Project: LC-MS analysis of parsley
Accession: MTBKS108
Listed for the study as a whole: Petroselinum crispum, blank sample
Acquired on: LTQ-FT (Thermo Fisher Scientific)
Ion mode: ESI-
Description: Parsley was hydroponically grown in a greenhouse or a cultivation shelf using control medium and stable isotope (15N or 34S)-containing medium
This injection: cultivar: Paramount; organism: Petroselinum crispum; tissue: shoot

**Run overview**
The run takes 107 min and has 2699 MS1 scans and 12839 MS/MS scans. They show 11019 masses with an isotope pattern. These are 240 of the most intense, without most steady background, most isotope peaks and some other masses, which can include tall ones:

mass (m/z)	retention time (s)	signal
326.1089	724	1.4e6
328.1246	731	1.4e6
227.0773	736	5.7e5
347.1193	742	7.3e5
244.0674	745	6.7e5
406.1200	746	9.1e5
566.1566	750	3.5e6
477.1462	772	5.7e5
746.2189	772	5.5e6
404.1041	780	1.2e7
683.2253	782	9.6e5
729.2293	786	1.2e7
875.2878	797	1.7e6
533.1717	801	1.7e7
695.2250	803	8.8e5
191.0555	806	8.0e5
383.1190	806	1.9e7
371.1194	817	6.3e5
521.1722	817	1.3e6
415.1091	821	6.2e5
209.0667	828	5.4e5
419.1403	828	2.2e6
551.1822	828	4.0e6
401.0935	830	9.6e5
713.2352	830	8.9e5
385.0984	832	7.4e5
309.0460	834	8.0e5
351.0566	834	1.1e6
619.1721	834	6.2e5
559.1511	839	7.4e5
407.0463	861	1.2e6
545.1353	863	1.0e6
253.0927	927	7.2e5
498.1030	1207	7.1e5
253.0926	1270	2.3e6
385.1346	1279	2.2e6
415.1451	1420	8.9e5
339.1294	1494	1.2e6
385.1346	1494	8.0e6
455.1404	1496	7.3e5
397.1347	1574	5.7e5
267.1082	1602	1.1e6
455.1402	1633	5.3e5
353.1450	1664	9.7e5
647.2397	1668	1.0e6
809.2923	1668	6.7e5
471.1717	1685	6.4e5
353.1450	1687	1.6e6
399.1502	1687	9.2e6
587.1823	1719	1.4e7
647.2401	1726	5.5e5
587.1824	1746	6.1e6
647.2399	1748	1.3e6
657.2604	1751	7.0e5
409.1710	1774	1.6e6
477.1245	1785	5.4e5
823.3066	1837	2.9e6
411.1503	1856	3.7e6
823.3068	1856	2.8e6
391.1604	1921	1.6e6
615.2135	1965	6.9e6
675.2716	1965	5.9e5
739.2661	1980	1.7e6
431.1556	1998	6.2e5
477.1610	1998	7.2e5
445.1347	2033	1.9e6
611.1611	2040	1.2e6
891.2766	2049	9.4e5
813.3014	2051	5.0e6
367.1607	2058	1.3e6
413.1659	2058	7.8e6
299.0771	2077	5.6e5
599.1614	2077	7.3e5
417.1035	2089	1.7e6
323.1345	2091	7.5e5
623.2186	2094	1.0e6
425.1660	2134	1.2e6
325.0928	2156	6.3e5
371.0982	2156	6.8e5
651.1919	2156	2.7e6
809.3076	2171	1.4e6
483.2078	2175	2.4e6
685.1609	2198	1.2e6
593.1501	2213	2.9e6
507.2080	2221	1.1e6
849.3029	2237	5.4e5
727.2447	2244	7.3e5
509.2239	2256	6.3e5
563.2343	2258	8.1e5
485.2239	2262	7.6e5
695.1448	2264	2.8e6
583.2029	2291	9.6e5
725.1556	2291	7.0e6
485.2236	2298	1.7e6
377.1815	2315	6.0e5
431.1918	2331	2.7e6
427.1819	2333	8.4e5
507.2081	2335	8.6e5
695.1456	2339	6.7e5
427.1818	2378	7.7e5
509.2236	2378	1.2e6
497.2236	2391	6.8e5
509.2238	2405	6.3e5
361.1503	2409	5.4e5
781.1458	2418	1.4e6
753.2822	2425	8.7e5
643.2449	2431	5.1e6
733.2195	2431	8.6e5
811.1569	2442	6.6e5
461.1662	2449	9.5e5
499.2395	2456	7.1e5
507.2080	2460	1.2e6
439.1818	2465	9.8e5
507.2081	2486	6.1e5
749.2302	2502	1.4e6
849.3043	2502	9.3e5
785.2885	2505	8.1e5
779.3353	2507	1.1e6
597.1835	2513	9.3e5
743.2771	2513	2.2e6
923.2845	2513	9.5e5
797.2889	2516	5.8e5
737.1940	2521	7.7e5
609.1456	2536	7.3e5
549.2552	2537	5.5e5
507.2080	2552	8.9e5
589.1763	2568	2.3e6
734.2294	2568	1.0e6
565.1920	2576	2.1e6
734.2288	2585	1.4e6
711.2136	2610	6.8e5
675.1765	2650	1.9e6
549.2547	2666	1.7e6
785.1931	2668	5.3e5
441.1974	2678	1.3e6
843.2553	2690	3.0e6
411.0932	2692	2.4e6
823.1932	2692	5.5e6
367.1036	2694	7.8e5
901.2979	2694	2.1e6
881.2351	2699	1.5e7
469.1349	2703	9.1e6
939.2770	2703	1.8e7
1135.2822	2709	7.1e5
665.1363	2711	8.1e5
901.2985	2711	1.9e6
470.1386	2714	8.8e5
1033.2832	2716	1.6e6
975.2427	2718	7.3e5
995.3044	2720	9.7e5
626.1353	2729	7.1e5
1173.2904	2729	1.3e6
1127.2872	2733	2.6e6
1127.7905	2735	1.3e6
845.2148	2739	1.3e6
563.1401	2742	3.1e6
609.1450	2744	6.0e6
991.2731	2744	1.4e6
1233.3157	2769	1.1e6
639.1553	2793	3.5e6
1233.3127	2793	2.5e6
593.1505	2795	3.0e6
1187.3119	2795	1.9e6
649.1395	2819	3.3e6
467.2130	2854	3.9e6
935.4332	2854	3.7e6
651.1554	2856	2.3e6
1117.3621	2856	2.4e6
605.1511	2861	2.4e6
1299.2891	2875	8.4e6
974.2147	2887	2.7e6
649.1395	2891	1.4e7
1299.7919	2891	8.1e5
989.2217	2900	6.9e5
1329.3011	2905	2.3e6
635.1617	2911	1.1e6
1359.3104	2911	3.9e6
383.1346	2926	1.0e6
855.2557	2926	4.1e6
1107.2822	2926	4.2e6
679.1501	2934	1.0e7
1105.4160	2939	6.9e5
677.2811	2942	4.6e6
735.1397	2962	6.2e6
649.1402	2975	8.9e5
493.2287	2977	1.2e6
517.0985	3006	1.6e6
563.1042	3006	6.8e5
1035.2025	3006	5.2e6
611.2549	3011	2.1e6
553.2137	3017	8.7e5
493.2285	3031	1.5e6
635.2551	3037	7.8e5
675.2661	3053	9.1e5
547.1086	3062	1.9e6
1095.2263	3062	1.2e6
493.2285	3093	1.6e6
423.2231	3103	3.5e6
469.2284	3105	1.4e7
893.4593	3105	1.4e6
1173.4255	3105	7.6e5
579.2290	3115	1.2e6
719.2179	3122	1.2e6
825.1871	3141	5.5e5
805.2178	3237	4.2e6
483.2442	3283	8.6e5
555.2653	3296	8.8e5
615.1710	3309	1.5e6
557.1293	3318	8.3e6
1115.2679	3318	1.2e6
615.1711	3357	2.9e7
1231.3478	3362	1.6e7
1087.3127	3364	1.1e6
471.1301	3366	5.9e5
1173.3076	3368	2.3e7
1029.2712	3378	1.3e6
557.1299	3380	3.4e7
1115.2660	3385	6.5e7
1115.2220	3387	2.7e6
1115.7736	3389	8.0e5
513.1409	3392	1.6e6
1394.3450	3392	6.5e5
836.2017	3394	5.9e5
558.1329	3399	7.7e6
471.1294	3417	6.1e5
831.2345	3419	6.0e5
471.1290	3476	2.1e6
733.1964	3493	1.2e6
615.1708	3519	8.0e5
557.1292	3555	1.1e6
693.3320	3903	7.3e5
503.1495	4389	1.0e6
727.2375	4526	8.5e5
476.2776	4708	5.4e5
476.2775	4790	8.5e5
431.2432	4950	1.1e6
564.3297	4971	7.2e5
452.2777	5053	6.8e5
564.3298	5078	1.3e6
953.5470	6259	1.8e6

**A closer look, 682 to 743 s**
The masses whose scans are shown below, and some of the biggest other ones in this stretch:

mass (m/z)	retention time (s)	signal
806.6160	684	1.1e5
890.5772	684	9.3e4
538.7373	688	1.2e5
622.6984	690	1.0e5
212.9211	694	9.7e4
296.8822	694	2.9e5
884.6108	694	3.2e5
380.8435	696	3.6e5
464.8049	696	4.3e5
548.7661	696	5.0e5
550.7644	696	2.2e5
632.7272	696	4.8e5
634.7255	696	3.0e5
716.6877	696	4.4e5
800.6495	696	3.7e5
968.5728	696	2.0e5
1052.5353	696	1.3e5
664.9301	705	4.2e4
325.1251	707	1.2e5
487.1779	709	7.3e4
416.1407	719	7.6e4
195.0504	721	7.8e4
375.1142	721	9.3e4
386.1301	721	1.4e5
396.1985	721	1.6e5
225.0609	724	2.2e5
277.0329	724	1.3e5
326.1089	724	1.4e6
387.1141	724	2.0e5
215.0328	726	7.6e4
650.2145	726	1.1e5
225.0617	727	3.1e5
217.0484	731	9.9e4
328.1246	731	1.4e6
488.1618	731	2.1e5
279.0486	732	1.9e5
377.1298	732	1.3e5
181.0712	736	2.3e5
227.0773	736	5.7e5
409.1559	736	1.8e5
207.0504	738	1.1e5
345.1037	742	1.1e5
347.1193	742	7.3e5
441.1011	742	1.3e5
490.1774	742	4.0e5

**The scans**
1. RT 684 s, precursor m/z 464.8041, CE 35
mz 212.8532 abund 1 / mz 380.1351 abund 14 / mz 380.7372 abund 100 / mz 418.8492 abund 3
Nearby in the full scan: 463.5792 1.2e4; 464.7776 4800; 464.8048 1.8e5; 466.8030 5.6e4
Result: Reads as inorganic or metal-containing ion.

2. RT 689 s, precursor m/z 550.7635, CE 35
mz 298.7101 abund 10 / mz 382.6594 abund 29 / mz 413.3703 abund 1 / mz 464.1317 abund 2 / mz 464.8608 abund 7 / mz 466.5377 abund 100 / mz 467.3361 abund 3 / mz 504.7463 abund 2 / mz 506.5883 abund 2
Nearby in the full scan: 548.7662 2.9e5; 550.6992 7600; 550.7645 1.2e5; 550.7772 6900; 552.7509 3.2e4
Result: Reads as inorganic or metal-containing ion.

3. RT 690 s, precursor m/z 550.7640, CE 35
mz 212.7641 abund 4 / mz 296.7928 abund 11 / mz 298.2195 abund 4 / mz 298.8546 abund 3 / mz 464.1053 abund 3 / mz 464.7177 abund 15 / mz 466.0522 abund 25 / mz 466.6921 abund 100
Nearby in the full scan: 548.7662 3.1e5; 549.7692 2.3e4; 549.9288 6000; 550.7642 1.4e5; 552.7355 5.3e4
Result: Reads as inorganic or metal-containing ion.

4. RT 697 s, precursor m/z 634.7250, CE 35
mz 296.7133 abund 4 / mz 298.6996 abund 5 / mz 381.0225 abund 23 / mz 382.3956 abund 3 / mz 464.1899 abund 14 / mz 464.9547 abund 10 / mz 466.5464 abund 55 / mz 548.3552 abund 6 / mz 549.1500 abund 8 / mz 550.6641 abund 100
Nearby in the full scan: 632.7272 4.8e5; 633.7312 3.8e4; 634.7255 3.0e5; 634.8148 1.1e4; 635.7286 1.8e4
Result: Reads as inorganic or metal-containing ion.

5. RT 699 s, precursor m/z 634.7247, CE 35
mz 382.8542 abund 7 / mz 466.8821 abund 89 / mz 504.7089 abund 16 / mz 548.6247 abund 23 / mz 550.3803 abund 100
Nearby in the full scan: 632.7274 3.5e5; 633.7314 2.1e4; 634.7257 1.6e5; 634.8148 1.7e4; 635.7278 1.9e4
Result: Reads as inorganic or metal-containing ion.

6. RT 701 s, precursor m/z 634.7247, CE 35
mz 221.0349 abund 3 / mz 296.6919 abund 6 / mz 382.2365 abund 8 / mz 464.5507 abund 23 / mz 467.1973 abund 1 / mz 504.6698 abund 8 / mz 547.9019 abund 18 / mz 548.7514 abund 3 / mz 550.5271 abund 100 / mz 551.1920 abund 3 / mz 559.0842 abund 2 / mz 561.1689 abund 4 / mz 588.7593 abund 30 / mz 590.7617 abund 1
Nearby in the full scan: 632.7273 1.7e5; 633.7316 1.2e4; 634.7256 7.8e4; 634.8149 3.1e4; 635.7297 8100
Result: Reads as inorganic or metal-containing ion.

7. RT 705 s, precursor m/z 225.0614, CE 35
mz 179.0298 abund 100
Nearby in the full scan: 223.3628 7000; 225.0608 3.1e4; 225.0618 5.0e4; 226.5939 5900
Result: Ion formula C7H13O8-; adduct and structure open. A better scan would help confirm this. Some main peaks are unassigned, so the spectrum may be mixed.

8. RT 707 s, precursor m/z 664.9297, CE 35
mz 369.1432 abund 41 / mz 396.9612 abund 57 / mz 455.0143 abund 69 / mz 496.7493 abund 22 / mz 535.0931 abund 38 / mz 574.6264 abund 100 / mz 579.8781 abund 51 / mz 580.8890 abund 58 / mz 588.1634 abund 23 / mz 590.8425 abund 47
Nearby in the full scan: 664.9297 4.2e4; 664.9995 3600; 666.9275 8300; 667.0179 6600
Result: Reads as inorganic or metal-containing ion.

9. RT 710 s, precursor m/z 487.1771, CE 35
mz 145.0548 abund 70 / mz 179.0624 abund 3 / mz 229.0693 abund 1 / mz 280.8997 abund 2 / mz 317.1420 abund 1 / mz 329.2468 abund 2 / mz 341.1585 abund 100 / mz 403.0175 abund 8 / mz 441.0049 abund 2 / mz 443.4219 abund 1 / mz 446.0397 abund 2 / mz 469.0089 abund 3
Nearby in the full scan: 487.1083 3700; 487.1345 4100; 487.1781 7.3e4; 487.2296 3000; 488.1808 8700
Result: Not annotated.

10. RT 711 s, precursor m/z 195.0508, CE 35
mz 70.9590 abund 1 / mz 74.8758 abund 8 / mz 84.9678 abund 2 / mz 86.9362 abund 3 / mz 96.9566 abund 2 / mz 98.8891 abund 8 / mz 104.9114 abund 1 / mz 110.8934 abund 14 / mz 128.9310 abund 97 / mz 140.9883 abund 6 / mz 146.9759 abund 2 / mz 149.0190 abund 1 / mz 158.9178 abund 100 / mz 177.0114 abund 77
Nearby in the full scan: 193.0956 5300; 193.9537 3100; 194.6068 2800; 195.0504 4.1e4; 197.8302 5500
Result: Ion formula probably C6H11O7-. A better scan would help confirm this. Some main peaks are unassigned, so the spectrum may be mixed.

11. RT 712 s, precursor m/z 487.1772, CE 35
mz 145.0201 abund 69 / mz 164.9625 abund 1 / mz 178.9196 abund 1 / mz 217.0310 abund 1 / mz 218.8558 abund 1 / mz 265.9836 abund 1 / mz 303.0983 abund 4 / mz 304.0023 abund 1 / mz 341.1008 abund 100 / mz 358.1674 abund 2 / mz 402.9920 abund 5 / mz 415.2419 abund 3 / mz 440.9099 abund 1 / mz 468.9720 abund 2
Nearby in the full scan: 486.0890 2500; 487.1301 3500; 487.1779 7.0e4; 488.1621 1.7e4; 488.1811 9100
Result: Candidate ion formulas, none certain: C25H26F3N4OS-, score 0.22.

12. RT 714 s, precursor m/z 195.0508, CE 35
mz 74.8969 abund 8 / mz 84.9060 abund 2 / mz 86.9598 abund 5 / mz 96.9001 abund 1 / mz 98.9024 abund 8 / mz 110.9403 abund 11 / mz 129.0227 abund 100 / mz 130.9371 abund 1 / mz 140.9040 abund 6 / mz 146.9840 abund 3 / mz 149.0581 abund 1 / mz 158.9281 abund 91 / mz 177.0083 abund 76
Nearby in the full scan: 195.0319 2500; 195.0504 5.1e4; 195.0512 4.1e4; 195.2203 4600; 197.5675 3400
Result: Ion formula probably C6H11O7-. Some main peaks are unassigned, so the spectrum may be mixed. The spectrum may be mixed.

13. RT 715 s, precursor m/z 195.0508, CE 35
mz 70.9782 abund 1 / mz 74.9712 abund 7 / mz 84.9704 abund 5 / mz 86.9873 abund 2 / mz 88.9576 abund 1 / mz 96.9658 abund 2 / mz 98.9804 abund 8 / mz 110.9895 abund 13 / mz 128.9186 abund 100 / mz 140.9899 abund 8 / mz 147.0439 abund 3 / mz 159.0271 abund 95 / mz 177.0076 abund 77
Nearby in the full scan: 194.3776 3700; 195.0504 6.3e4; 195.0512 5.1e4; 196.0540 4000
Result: Ion formula probably C6H11O7-. Some main peaks are unassigned, so the spectrum may be mixed.

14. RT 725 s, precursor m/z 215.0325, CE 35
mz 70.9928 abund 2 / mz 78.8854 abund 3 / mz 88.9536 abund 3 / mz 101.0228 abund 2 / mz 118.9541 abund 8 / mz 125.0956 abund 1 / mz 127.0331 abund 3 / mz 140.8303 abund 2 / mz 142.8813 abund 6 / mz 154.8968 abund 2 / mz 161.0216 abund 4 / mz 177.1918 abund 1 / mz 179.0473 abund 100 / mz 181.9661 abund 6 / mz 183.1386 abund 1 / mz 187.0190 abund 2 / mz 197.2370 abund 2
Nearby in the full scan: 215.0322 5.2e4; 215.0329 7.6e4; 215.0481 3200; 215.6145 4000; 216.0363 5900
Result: Ion formula probably C5H12O7P-. Some main peaks are unassigned, so the spectrum may be mixed.

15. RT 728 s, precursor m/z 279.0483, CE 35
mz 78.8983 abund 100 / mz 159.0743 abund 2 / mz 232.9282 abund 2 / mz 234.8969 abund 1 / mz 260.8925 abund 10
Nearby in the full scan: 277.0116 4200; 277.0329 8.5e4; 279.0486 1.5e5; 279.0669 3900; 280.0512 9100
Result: Reads as inorganic or metal-containing ion.

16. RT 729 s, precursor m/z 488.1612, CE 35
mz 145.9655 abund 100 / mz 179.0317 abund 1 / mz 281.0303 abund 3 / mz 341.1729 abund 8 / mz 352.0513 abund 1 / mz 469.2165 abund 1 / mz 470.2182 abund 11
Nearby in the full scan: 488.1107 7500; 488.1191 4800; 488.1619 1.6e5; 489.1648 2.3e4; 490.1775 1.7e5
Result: Candidate ion formulas, none certain: C25H25F3N3O2S-, score 0.44.

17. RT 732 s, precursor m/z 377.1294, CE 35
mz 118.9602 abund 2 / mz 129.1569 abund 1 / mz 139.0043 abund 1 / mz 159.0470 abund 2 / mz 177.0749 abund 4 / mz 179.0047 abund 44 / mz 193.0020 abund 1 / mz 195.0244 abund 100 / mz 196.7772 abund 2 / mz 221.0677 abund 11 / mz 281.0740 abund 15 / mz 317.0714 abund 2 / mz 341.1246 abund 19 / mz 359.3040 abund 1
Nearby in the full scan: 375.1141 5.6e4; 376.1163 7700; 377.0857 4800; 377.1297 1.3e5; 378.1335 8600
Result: Candidate ion formulas, none certain: C17H21N4O4S-, score 0.16.

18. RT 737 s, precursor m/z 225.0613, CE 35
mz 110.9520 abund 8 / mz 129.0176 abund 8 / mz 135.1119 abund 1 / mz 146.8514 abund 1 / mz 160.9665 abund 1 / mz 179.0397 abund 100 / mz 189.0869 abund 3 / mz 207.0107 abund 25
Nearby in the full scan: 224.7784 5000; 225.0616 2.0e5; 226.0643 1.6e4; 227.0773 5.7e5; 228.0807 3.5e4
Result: Ion formula probably C7H13O8-. A better scan would help confirm this. Some main peaks are unassigned, so the spectrum may be mixed.

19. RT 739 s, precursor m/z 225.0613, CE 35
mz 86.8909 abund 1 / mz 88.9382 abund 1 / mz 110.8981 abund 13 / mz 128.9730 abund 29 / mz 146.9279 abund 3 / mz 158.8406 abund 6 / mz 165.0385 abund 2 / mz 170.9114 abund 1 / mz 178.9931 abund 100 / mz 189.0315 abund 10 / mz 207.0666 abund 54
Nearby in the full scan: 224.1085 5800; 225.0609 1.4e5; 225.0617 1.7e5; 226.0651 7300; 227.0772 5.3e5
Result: Ion formula probably C7H13O8-. A better scan would help confirm this. Some main peaks are unassigned, so the spectrum may be mixed.

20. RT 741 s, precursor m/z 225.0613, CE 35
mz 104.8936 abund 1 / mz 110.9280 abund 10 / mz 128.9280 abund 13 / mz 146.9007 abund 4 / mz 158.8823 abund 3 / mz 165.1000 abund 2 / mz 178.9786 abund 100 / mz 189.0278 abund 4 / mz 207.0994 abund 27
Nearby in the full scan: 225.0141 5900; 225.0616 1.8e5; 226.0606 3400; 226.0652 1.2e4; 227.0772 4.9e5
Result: Ion formula probably C7H13O8-. Some main peaks are unassigned, so the spectrum may be mixed.

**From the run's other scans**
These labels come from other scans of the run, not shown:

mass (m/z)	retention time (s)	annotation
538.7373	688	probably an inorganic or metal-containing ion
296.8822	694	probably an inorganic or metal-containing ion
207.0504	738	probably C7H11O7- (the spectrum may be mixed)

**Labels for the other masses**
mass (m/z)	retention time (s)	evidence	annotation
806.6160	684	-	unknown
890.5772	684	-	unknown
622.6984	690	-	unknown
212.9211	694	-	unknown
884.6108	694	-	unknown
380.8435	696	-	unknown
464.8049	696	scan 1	probably an inorganic or metal-containing ion
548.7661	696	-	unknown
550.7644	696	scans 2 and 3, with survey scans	probably an isotope peak of 548.7661
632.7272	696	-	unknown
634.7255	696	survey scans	probably an isotope peak of 632.7272
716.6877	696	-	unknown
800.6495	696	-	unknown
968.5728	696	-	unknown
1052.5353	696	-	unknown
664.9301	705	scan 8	probably an inorganic or metal-containing ion
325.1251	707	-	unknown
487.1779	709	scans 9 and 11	unknown
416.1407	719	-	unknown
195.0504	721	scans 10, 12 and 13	tentatively C6H11O7- (the spectrum may be mixed)
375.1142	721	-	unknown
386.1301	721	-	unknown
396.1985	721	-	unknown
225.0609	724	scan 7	probably C7H13O8- (the spectrum may be mixed)
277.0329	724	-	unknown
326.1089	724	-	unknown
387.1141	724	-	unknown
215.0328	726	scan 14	tentatively C5H12O7P- (the spectrum may be mixed)
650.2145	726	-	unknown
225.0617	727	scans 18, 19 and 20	tentatively C7H13O8- (the spectrum may be mixed)
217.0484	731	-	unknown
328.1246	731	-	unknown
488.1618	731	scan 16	unknown
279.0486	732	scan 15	probably an inorganic or metal-containing ion
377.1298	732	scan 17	unknown
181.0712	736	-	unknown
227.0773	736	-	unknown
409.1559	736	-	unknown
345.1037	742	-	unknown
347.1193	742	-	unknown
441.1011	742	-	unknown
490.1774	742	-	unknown